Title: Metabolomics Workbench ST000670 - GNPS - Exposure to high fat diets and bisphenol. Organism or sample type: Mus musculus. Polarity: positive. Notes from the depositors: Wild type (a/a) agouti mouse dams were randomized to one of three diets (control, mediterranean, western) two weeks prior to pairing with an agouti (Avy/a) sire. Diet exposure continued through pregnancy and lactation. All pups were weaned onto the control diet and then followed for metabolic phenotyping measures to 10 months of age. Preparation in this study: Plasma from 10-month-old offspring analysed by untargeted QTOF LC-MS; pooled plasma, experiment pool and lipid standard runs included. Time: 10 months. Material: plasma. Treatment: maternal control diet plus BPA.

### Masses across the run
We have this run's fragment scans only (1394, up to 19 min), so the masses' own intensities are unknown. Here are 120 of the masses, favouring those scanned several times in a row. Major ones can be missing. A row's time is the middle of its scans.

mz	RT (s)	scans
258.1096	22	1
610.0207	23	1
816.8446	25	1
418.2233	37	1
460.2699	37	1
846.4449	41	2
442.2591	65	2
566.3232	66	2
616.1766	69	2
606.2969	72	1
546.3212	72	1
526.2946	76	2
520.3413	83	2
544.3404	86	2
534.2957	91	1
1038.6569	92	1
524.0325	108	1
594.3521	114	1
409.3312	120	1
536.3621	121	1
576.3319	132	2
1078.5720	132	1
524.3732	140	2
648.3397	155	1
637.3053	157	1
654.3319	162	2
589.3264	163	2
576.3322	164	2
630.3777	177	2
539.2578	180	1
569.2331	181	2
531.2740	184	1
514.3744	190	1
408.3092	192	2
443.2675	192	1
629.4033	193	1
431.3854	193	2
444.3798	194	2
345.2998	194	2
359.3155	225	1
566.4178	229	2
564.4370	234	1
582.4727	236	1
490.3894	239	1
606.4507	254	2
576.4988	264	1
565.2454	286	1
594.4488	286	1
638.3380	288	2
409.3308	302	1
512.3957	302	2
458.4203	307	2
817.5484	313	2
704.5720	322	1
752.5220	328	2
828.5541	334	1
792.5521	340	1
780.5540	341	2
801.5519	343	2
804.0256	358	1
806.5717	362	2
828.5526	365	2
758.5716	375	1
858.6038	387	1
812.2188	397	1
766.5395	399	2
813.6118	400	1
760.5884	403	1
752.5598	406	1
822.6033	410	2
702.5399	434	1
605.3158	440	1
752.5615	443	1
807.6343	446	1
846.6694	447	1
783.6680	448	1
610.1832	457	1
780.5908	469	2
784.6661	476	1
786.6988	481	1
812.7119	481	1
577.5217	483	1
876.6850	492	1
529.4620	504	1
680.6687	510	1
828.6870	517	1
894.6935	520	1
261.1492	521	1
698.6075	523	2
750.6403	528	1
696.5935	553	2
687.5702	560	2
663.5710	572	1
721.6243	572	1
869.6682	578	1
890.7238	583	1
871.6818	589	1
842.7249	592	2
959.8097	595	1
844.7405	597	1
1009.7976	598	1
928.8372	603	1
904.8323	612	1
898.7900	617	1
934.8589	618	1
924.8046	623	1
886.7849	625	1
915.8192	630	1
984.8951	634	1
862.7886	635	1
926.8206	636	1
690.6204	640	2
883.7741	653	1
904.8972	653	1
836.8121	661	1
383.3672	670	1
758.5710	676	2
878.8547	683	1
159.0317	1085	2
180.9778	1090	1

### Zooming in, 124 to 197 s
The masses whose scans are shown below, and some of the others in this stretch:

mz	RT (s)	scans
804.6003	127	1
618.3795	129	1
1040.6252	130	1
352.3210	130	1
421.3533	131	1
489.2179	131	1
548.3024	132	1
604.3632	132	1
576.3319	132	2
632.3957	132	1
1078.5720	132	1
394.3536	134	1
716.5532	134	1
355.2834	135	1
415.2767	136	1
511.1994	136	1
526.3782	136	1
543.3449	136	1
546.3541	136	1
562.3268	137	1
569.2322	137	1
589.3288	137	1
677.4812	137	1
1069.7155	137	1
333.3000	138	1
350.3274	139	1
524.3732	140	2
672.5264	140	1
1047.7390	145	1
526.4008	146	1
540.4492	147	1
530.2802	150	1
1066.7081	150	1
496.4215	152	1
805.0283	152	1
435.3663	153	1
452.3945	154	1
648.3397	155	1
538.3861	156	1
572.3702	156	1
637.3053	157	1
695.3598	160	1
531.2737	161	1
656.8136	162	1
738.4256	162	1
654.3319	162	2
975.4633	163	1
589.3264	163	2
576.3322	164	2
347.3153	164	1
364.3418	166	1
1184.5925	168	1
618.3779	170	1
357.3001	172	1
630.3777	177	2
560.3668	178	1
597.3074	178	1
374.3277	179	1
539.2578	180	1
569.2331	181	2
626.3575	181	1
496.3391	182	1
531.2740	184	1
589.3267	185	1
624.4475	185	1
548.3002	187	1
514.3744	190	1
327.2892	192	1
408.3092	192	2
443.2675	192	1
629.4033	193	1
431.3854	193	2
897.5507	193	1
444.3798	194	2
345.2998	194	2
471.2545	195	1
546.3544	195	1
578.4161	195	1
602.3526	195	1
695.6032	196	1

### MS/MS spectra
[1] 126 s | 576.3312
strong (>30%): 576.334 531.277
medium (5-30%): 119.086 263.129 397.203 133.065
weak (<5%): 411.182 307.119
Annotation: Low-mass fragments fit 119.086 C9H11+. Tentative formulas, best first: C35H46NO6+ 0.11.

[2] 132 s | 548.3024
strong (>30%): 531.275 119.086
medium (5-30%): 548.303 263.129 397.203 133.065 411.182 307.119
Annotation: C33H42NO6+; most likely C33H38O6 as [M+NH4]+. No structure assigned. Confidence 0.90.
Peak assignments: 119.086: C9H11+; 133.065: C9H9O+; 263.129: C15H19O4+; 307.119: C16H19O6+; 397.203: C24H29O5+; 411.182: C24H27O6+; 531.275: C33H39O6+ (NH3 lost); 548.303: C33H42NO6+ precursor

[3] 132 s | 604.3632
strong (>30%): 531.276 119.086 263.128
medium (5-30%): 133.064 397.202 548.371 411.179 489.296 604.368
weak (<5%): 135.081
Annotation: Low-mass fragments fit 119.086 C9H11+. Tentative formulas, best first: C30H55NO9P+ 0.32.

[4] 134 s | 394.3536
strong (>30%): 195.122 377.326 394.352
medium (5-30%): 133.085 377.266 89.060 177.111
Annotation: C21H48NO5+; most likely C21H44O5 as [M+NH4]+. No structure assigned. Confidence 0.95.
Chance of each structure for C21H44O5 [M+NH4]+: 0.26 2-[2-[2-(2-tridecoxyethoxy)ethoxy]ethoxy]ethanol, CCCCCCCCCCCCCOCCOCCOCCOCCO; 0.03 2-[2-[2-[2-(11-methyldodecoxy)ethoxy]ethoxy]ethoxy]ethanol, CC(C)CCCCCCCCCCOCCOCCOCCOCCO; 0.71 none of these
Peak assignments: 195.122: C8H19O5+; 377.326: C21H45O5+ (NH3 lost); 394.352: C21H48NO5+ precursor

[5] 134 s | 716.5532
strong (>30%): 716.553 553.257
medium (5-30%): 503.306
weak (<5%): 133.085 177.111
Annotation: C36H78NO12+; most likely C36H74O12 as [M+NH4]+. No structure assigned.

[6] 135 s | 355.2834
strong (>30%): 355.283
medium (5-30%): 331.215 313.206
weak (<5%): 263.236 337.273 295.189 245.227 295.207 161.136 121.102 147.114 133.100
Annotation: The ion is C19H40NaO4+. This ion alone may not settle the call.

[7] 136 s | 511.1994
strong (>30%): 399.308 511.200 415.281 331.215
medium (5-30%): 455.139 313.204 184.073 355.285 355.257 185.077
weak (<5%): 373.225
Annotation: Ion formula probably C23H38NaO7P2+. This ion alone may not settle the call.

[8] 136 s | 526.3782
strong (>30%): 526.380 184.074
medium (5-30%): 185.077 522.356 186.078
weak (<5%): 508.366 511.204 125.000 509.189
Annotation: The ion is C26H55NO7P+. What was isolated is the M+2 isotope of that ion. Confidence 0.93.

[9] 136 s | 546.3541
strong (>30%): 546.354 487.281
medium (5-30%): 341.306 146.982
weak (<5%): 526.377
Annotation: Likely the lipid LPC 18:0 (C26H54NO7P, [M+Na]+). Confidence 0.74.
Peak assignments: 146.982: C2H5NaO4P+; 341.306: C21H41O3+; 487.281: C23H45NaO7P+ (C3H9N lost); 546.354: C26H54NNaO7P+ precursor

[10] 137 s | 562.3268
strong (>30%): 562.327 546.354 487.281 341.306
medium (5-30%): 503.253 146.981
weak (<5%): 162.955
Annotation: Comes out with scan 9, and the two masses fit one molecule, C26H54NO7P, as [M+Na]+ there and [M+K]+ here. The ion is then C26H54KNO7P+.
Peak assignments: 162.955: C2H5KO4P+; 341.306: C21H41O3+; 503.253: C23H45KO7P+ (C3H9N lost); 562.327: C26H54KNO7P+ precursor

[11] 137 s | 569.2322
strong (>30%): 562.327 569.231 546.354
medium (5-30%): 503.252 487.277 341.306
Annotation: Ion formula probably C33H38KO6+. This ion alone may not settle the call. Some main peaks are unassigned, so the spectrum may be mixed.

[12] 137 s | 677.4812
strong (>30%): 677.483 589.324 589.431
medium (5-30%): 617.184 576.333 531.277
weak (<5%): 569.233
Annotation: Ion formula probably C34H70NaO11+. This ion alone may not settle the call.

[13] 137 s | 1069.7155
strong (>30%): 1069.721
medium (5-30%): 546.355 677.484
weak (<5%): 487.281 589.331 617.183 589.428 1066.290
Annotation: Comes out with scan 9, and the two masses fit one molecule, C26H54NO7P, as [M+Na]+ there and [2M+Na]+ here. The ion is then C52H108N2NaO14P2+.

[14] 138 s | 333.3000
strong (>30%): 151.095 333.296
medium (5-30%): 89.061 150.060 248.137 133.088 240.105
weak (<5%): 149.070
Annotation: Tentative formulas, best first: C19H41O4+ 0.11.

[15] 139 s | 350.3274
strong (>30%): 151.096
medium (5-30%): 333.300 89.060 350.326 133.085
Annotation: [M+NH4]+ of C19H40O4; a weak lead is 2-[2-(2-tridecoxyethoxy)ethoxy]ethanol, CCCCCCCCCCCCCOCCOCCOCCO or something close to it. Confidence 0.51.
Peak assignments: 151.096: C6H15O4+; 333.300: C19H41O4+ (NH3 lost); 350.326: C19H44NO4+ precursor

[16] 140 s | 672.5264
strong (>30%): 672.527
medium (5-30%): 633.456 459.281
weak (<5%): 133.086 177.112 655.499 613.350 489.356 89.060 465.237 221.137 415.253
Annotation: C34H74NO11+; most likely C34H70O11 as [M+NH4]+. No structure assigned. A better scan would help confirm this. Confidence 0.77.
Chance of each structure for C34H70O11 [M+NH4]+: 0.25 CCCCCCCCCCCCCCOCCOCCOCCOCCOCCOCCOCCOCCOCCOCCO; 0.04 CCCCCCCCCCCCC(C)OCCOCCOCCOCCOCCOCCOCCOCCOCCOCCO (in silico); 0.71 none of these
Peak assignments: 89.060: C4H9O2+; 133.086: C6H13O3+; 177.112: C8H17O4+; 221.137: C10H21O5+; 415.253: C18H39O10+; 459.281: C20H43O11+; 655.499: C34H71O11+ (NH3 lost); 672.527: C34H74NO11+ precursor

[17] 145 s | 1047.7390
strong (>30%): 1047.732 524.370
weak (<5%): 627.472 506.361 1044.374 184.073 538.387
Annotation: The ion is C52H109N2O14P2+.

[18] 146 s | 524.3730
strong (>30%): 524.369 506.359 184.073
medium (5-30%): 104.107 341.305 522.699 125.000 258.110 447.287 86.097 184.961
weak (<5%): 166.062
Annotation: Elutes with scan 9, and the two masses fit one molecule, C26H54NO7P, as [M+Na]+ there and [M+H]+ here. lysophosphatidylcholine; LPC 18:0; C26H54NO7P; [M+H]+. Branching and the place of the chain on the backbone are not determined.
Peak assignments: 86.097: C5H12N+; 104.107: C5H14NO+; 125.000: C2H6O4P+; 166.062: C5H13NO3P+; 184.073: C5H15NO4P+; 258.110: C8H21NO6P+; 341.305: C21H41O3+; 447.287: C23H44O6P+; 506.359: C26H53NO6P+ (H2O lost); 524.369: C26H55NO7P+ precursor

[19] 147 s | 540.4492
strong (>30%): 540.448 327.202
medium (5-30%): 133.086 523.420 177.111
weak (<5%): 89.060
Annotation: C28H62NO8+; most likely C28H58O8 as [M+NH4]+. No structure assigned. Confidence 0.87.
Chance of each structure for C28H58O8 [M+NH4]+: 0.26 CCCCCCCCCCCCCCOCCOCCOCCOCCOCCOCCOCCO; 0.06 CCCCCCCCCCCCC(C)OCCOCCOCCOCCOCCOCCOCCO (in silico); 0.68 none of these
Peak assignments: 327.202: C14H31O8+; 523.420: C28H59O8+ (NH3 lost); 540.448: C28H62NO8+ precursor

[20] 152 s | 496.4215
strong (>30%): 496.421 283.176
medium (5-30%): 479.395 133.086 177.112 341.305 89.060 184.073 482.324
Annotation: C26H58NO7+; most likely C26H54O7 as [M+NH4]+. No structure assigned. Confidence 0.98.
Peak assignments: 283.176: C12H27O7+; 479.395: C26H55O7+ (NH3 lost); 496.421: C26H58NO7+ precursor

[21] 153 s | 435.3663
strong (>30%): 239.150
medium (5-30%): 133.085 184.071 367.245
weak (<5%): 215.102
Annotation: Ion formula probably C24H51O6+. A better scan would help confirm this. Confidence 0.72.
Chance of each structure for C24H50O6 [M+H]+: 0.32 CCCCCCCCCCCCCCOCCOCCOCCOCCOCCO; 0.68 none of these
Peak assignments: 239.150: C10H23O6+

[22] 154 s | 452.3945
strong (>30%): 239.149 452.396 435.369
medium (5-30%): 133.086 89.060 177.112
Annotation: C24H54NO6+; most likely C24H50O6 as [M+NH4]+. No structure assigned. Confidence 0.98.
Chance of each structure for C24H50O6 [M+NH4]+: 0.43 CCCCCCCCCCCCCCOCCOCCOCCOCCOCCO; 0.05 CCCCCCCCCCCCC(C)OCCOCCOCCOCCOCCO (in silico); 0.52 none of these
Peak assignments: 239.149: C10H23O6+; 435.369: C24H51O6+ (NH3 lost); 452.396: C24H54NO6+ precursor

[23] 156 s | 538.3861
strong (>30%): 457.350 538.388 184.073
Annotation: Ion formula probably C27H57NO7P+.

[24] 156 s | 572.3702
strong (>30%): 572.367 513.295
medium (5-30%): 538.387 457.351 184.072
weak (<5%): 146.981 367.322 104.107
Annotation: Tentatively the lipid LPC 20:1 (C28H56NO7P, [M+Na]+). Confidence 0.55.
Peak assignments: 104.107: C5H14NO+; 146.981: C2H5NaO4P+; 367.322: C23H43O3+; 513.295: C25H47NaO7P+ (C3H9N lost); 572.367: C28H56NNaO7P+ precursor

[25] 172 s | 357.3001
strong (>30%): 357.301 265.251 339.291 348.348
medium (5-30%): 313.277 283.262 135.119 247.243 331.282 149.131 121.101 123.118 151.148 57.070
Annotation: C21H41O4+; most likely C21H40O4 as [M+H]+. No structure assigned. Confidence 0.95.
Peak assignments: 57.070: C4H9+; 121.101: C9H13+; 123.118: C9H15+; 151.148: C11H19+; 247.243: C18H31+; 265.251: C18H33O+ (C3H8O3 lost); 283.262: C18H35O2+ (C3H6O2 lost); 331.282: C19H39O4+ (C2H2 lost); 339.291: C21H39O3+ (H2O lost); 357.301: C21H41O4+ precursor

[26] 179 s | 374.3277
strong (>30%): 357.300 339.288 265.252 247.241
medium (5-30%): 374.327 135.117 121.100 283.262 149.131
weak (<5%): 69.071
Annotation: Lipid MG 18:1 (C21H40O4, [M+NH4]+); chains and positions are not fixed. Confidence 0.91.
Peak assignments: 121.100: C9H13+; 135.117: C10H15+; 149.131: C11H17+; 247.241: C18H31+; 265.252: C18H33O+; 283.262: C18H35O2+ (C3H9NO2 lost); 339.288: C21H39O3+ (H2O + NH3 lost); 357.300: C21H41O4+ (NH3 lost); 374.327: C21H44NO4+ precursor

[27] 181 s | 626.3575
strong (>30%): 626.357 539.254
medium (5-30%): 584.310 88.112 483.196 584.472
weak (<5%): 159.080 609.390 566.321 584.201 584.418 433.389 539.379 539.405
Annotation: Neutral losses: C3H6 to 584.310. Low-mass fragments fit 88.112 C5H14N+.

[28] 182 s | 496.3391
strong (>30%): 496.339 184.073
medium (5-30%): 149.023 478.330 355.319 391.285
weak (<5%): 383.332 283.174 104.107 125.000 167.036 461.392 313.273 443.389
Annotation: The ion is C24H51NO7P+. Confidence 0.99.
Peak assignments: 104.107: C5H14NO+; 125.000: C2H6O4P+; 149.023: C8H5O3+; 184.073: C5H15NO4P+; 313.273: C19H37O3+; 355.319: C22H43O3+; 391.285: C24H39O4+; 478.330: C24H49NO6P+ (H2O lost); 496.339: C24H51NO7P+ precursor

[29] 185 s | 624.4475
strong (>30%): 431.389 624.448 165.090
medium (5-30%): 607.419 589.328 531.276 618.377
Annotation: C35H62NO8+; most likely C35H58O8 as [M+NH4]+. No structure assigned. Confidence 0.99.
Chance of each structure for C35H58O8 [M+NH4]+: 0.23 Cc1c(C)c2c(c(C)c1OC1OC(C(=O)O)C(O)C(O)C1O)CCC(C)(CCCC(C)CCCC(C)CCCC(C)C)O2 (in silico); 0.77 none of these
Peak assignments: 165.090: C10H13O2+; 431.389: C29H51O2+; 607.419: C35H59O8+ (NH3 lost); 624.448: C35H62NO8+ precursor

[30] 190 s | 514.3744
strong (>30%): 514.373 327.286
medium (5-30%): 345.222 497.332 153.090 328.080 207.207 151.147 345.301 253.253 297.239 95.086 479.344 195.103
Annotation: Low-mass fragments fit 95.086 C7H11+.

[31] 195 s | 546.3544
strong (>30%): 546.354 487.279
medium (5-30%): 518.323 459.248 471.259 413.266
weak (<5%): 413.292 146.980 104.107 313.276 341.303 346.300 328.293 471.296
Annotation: C26H54NNaO7P+; most likely C26H54NO7P as [M+Na]+. No structure assigned. Confidence 0.98. Likely class: Glycerophospholipids.
Peak assignments: 104.107: C5H14NO+; 313.276: C19H37O3+; 341.303: C21H41O3+; 459.248: C21H41NaO7P+ (C5H13N lost); 487.279: C23H45NaO7P+ (C3H9N lost); 518.323: C24H50NNaO7P+ (C2H4 lost); 546.354: C26H54NNaO7P+ precursor

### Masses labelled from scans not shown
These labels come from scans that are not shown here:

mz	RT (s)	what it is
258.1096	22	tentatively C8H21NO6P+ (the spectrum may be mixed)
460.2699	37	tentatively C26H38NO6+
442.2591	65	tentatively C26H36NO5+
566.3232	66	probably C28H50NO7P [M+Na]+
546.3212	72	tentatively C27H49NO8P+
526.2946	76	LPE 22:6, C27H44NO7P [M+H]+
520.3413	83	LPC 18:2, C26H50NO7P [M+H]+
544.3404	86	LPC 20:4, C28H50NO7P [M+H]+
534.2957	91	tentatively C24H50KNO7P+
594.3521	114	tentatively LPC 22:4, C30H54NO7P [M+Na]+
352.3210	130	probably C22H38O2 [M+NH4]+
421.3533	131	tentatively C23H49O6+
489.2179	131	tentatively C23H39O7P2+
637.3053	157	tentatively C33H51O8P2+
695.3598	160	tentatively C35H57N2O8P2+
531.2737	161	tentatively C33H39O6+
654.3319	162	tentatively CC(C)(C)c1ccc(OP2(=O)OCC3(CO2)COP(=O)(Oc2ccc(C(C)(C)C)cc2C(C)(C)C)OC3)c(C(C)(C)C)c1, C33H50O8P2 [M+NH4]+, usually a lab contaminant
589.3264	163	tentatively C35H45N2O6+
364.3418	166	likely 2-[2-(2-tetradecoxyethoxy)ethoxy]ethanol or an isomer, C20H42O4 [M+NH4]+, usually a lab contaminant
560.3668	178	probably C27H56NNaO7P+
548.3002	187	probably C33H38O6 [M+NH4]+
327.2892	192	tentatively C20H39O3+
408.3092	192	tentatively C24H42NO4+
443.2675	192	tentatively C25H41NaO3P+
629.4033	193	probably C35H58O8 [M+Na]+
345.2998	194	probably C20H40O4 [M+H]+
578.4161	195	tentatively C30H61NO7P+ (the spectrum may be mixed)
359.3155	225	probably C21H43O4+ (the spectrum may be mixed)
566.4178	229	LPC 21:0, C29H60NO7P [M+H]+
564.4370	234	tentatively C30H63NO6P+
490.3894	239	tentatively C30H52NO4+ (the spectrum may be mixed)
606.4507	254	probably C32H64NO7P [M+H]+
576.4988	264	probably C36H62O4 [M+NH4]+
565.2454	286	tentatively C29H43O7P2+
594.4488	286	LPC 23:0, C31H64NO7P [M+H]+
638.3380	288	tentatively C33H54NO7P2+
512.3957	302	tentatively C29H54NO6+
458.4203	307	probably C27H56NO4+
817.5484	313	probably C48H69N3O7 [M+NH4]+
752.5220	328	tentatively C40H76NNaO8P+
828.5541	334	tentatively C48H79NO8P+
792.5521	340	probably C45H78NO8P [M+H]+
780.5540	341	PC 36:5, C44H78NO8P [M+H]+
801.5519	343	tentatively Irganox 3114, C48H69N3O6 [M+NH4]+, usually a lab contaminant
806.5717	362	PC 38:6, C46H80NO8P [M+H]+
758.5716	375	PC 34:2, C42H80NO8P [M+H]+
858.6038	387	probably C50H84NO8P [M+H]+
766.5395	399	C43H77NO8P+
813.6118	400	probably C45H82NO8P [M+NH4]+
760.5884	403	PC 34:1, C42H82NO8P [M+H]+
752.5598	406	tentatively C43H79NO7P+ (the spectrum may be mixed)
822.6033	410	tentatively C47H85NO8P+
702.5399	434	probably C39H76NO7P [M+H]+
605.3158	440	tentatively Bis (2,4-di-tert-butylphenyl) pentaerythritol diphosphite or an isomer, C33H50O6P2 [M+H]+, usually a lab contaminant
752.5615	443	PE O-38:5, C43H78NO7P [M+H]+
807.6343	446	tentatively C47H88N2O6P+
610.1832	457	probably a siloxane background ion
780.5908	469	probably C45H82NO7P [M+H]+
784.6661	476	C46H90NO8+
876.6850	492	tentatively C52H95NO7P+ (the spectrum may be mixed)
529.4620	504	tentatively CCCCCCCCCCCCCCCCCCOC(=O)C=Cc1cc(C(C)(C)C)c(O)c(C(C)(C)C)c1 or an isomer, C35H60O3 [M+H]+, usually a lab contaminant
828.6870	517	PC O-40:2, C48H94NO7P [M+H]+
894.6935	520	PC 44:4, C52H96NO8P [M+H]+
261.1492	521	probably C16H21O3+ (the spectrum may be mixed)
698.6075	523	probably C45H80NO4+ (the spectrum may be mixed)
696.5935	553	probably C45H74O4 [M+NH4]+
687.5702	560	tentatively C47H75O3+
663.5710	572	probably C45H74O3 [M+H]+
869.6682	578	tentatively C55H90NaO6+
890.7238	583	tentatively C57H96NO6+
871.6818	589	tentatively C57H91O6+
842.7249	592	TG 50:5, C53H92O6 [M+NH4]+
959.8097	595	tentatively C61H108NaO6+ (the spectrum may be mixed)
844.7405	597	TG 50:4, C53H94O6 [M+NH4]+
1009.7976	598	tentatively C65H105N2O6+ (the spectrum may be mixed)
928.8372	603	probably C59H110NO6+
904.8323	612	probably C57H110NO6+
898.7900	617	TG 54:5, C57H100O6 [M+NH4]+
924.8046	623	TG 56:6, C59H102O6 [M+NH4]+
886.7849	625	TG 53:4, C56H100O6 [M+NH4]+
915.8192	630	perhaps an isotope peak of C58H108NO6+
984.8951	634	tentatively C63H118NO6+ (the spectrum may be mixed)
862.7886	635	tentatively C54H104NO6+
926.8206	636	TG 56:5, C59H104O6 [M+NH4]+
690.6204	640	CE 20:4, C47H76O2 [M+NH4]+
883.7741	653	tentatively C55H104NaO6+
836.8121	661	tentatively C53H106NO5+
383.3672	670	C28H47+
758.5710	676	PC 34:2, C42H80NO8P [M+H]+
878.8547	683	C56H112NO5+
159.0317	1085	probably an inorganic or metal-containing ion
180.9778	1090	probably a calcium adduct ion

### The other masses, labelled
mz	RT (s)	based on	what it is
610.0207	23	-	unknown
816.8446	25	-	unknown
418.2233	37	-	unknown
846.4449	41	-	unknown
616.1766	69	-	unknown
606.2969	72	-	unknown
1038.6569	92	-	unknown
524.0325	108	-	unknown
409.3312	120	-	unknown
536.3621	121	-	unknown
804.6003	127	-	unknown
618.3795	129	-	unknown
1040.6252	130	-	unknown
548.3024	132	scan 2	probably C33H38O6 [M+NH4]+
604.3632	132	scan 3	unknown
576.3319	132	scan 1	unknown
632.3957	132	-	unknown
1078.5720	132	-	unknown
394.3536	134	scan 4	probably C21H44O5 [M+NH4]+, in a PEG-type series, so probably a contaminant
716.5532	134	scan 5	probably C36H74O12 [M+NH4]+
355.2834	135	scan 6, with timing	probably [M+Na]+ of the molecule that gives 350.3274 (tentatively 2-[2-(2-tridecoxyethoxy)ethoxy]ethanol or an isomer), usually a lab contaminant
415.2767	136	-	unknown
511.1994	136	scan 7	tentatively C23H38NaO7P2+
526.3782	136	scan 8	perhaps an isotope peak of C26H55NO7P+
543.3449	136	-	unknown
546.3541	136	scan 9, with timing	probably [M+Na]+ of the molecule that gives 524.3732 (LPC 18:0)
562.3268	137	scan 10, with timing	probably [M+K]+ of the molecule that gives 524.3732 (LPC 18:0)
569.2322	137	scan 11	tentatively C33H38KO6+ (the spectrum may be mixed)
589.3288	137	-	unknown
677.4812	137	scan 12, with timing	probably [M+Na]+ of the molecule that gives 672.5264 (C34H70O11)
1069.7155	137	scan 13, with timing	probably [2M+Na]+ of the molecule that gives 524.3732 (LPC 18:0)
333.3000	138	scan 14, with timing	probably [M+H]+ of the molecule that gives 350.3274 (tentatively 2-[2-(2-tridecoxyethoxy)ethoxy]ethanol or an isomer), usually a lab contaminant
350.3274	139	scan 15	tentatively 2-[2-(2-tridecoxyethoxy)ethoxy]ethanol or an isomer, C19H40O4 [M+NH4]+, usually a lab contaminant
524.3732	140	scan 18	LPC 18:0, C26H54NO7P [M+H]+
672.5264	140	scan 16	probably C34H70O11 [M+NH4]+
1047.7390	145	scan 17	probably C52H109N2O14P2+
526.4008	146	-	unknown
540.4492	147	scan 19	probably C28H58O8 [M+NH4]+
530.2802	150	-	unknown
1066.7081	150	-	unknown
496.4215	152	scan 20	probably C26H54O7 [M+NH4]+
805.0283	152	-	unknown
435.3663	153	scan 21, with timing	probably [M+H]+ of the molecule that gives 452.3945 (C24H50O6)
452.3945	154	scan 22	probably C24H50O6 [M+NH4]+
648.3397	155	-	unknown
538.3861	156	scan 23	tentatively C27H57NO7P+
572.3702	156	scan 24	tentatively LPC 20:1, C28H56NO7P [M+Na]+
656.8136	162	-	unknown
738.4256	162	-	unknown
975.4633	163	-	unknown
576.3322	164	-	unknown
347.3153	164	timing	probably [M+H]+ of the molecule that gives 364.3418 (likely 2-[2-(2-tetradecoxyethoxy)ethoxy]ethanol or an isomer), usually a lab contaminant
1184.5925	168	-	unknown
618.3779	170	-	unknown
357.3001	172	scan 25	probably C21H40O4 [M+H]+
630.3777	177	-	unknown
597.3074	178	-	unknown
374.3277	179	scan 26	MG 18:1, C21H40O4 [M+NH4]+
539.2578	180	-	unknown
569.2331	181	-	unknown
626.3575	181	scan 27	unknown
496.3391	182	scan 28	C24H51NO7P+
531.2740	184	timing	probably [M+H]+ of the molecule that gives 548.3002 (C33H38O6)
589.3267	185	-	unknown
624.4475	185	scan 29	probably C35H58O8 [M+NH4]+
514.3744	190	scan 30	unknown
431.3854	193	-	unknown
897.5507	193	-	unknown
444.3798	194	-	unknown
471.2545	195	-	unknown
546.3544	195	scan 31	probably C26H54NO7P [M+Na]+
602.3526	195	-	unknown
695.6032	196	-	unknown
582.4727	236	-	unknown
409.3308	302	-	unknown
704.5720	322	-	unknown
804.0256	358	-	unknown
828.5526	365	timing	probably [M+Na]+ of the molecule that gives 806.5717 (PC 38:6)
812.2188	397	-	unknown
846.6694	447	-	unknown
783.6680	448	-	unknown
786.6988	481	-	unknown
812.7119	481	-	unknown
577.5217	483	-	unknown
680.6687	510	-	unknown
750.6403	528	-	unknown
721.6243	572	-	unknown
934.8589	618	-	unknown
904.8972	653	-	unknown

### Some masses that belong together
- At 139 s, 3 masses probably come from one molecule, tentatively 2-[2-(2-tridecoxyethoxy)ethoxy]ethanol or an isomer (C19H40O4), usually a lab contaminant: 350.3274 [M+NH4]+, 333.3000 [M+H]+ and 355.2834 [M+Na]+.
- At 140 s, 4 masses probably come from one molecule, LPC 18:0 (C26H54NO7P): 524.3732 [M+H]+, 546.3541 [M+Na]+, 562.3268 [M+K]+ and 1069.7155 [2M+Na]+.
- At 140 s, 2 masses probably come from one molecule, C34H70O11: 672.5264 [M+NH4]+ and 677.4812 [M+Na]+.
- At 154 s, 2 masses probably come from one molecule, C24H50O6: 452.3945 [M+NH4]+ and 435.3663 [M+H]+.
- At 166 s, 2 masses probably come from one molecule, likely 2-[2-(2-tetradecoxyethoxy)ethoxy]ethanol or an isomer (C20H42O4), usually a lab contaminant: 364.3418 [M+NH4]+ and 347.3153 [M+H]+.
- At 187 s, 2 masses probably come from one molecule, C33H38O6: 548.3002 [M+NH4]+ and 531.2740 [M+H]+.
- At 362 s, 2 masses probably come from one molecule, PC 38:6 (C46H80NO8P): 806.5717 [M+H]+ and 828.5526 [M+Na]+.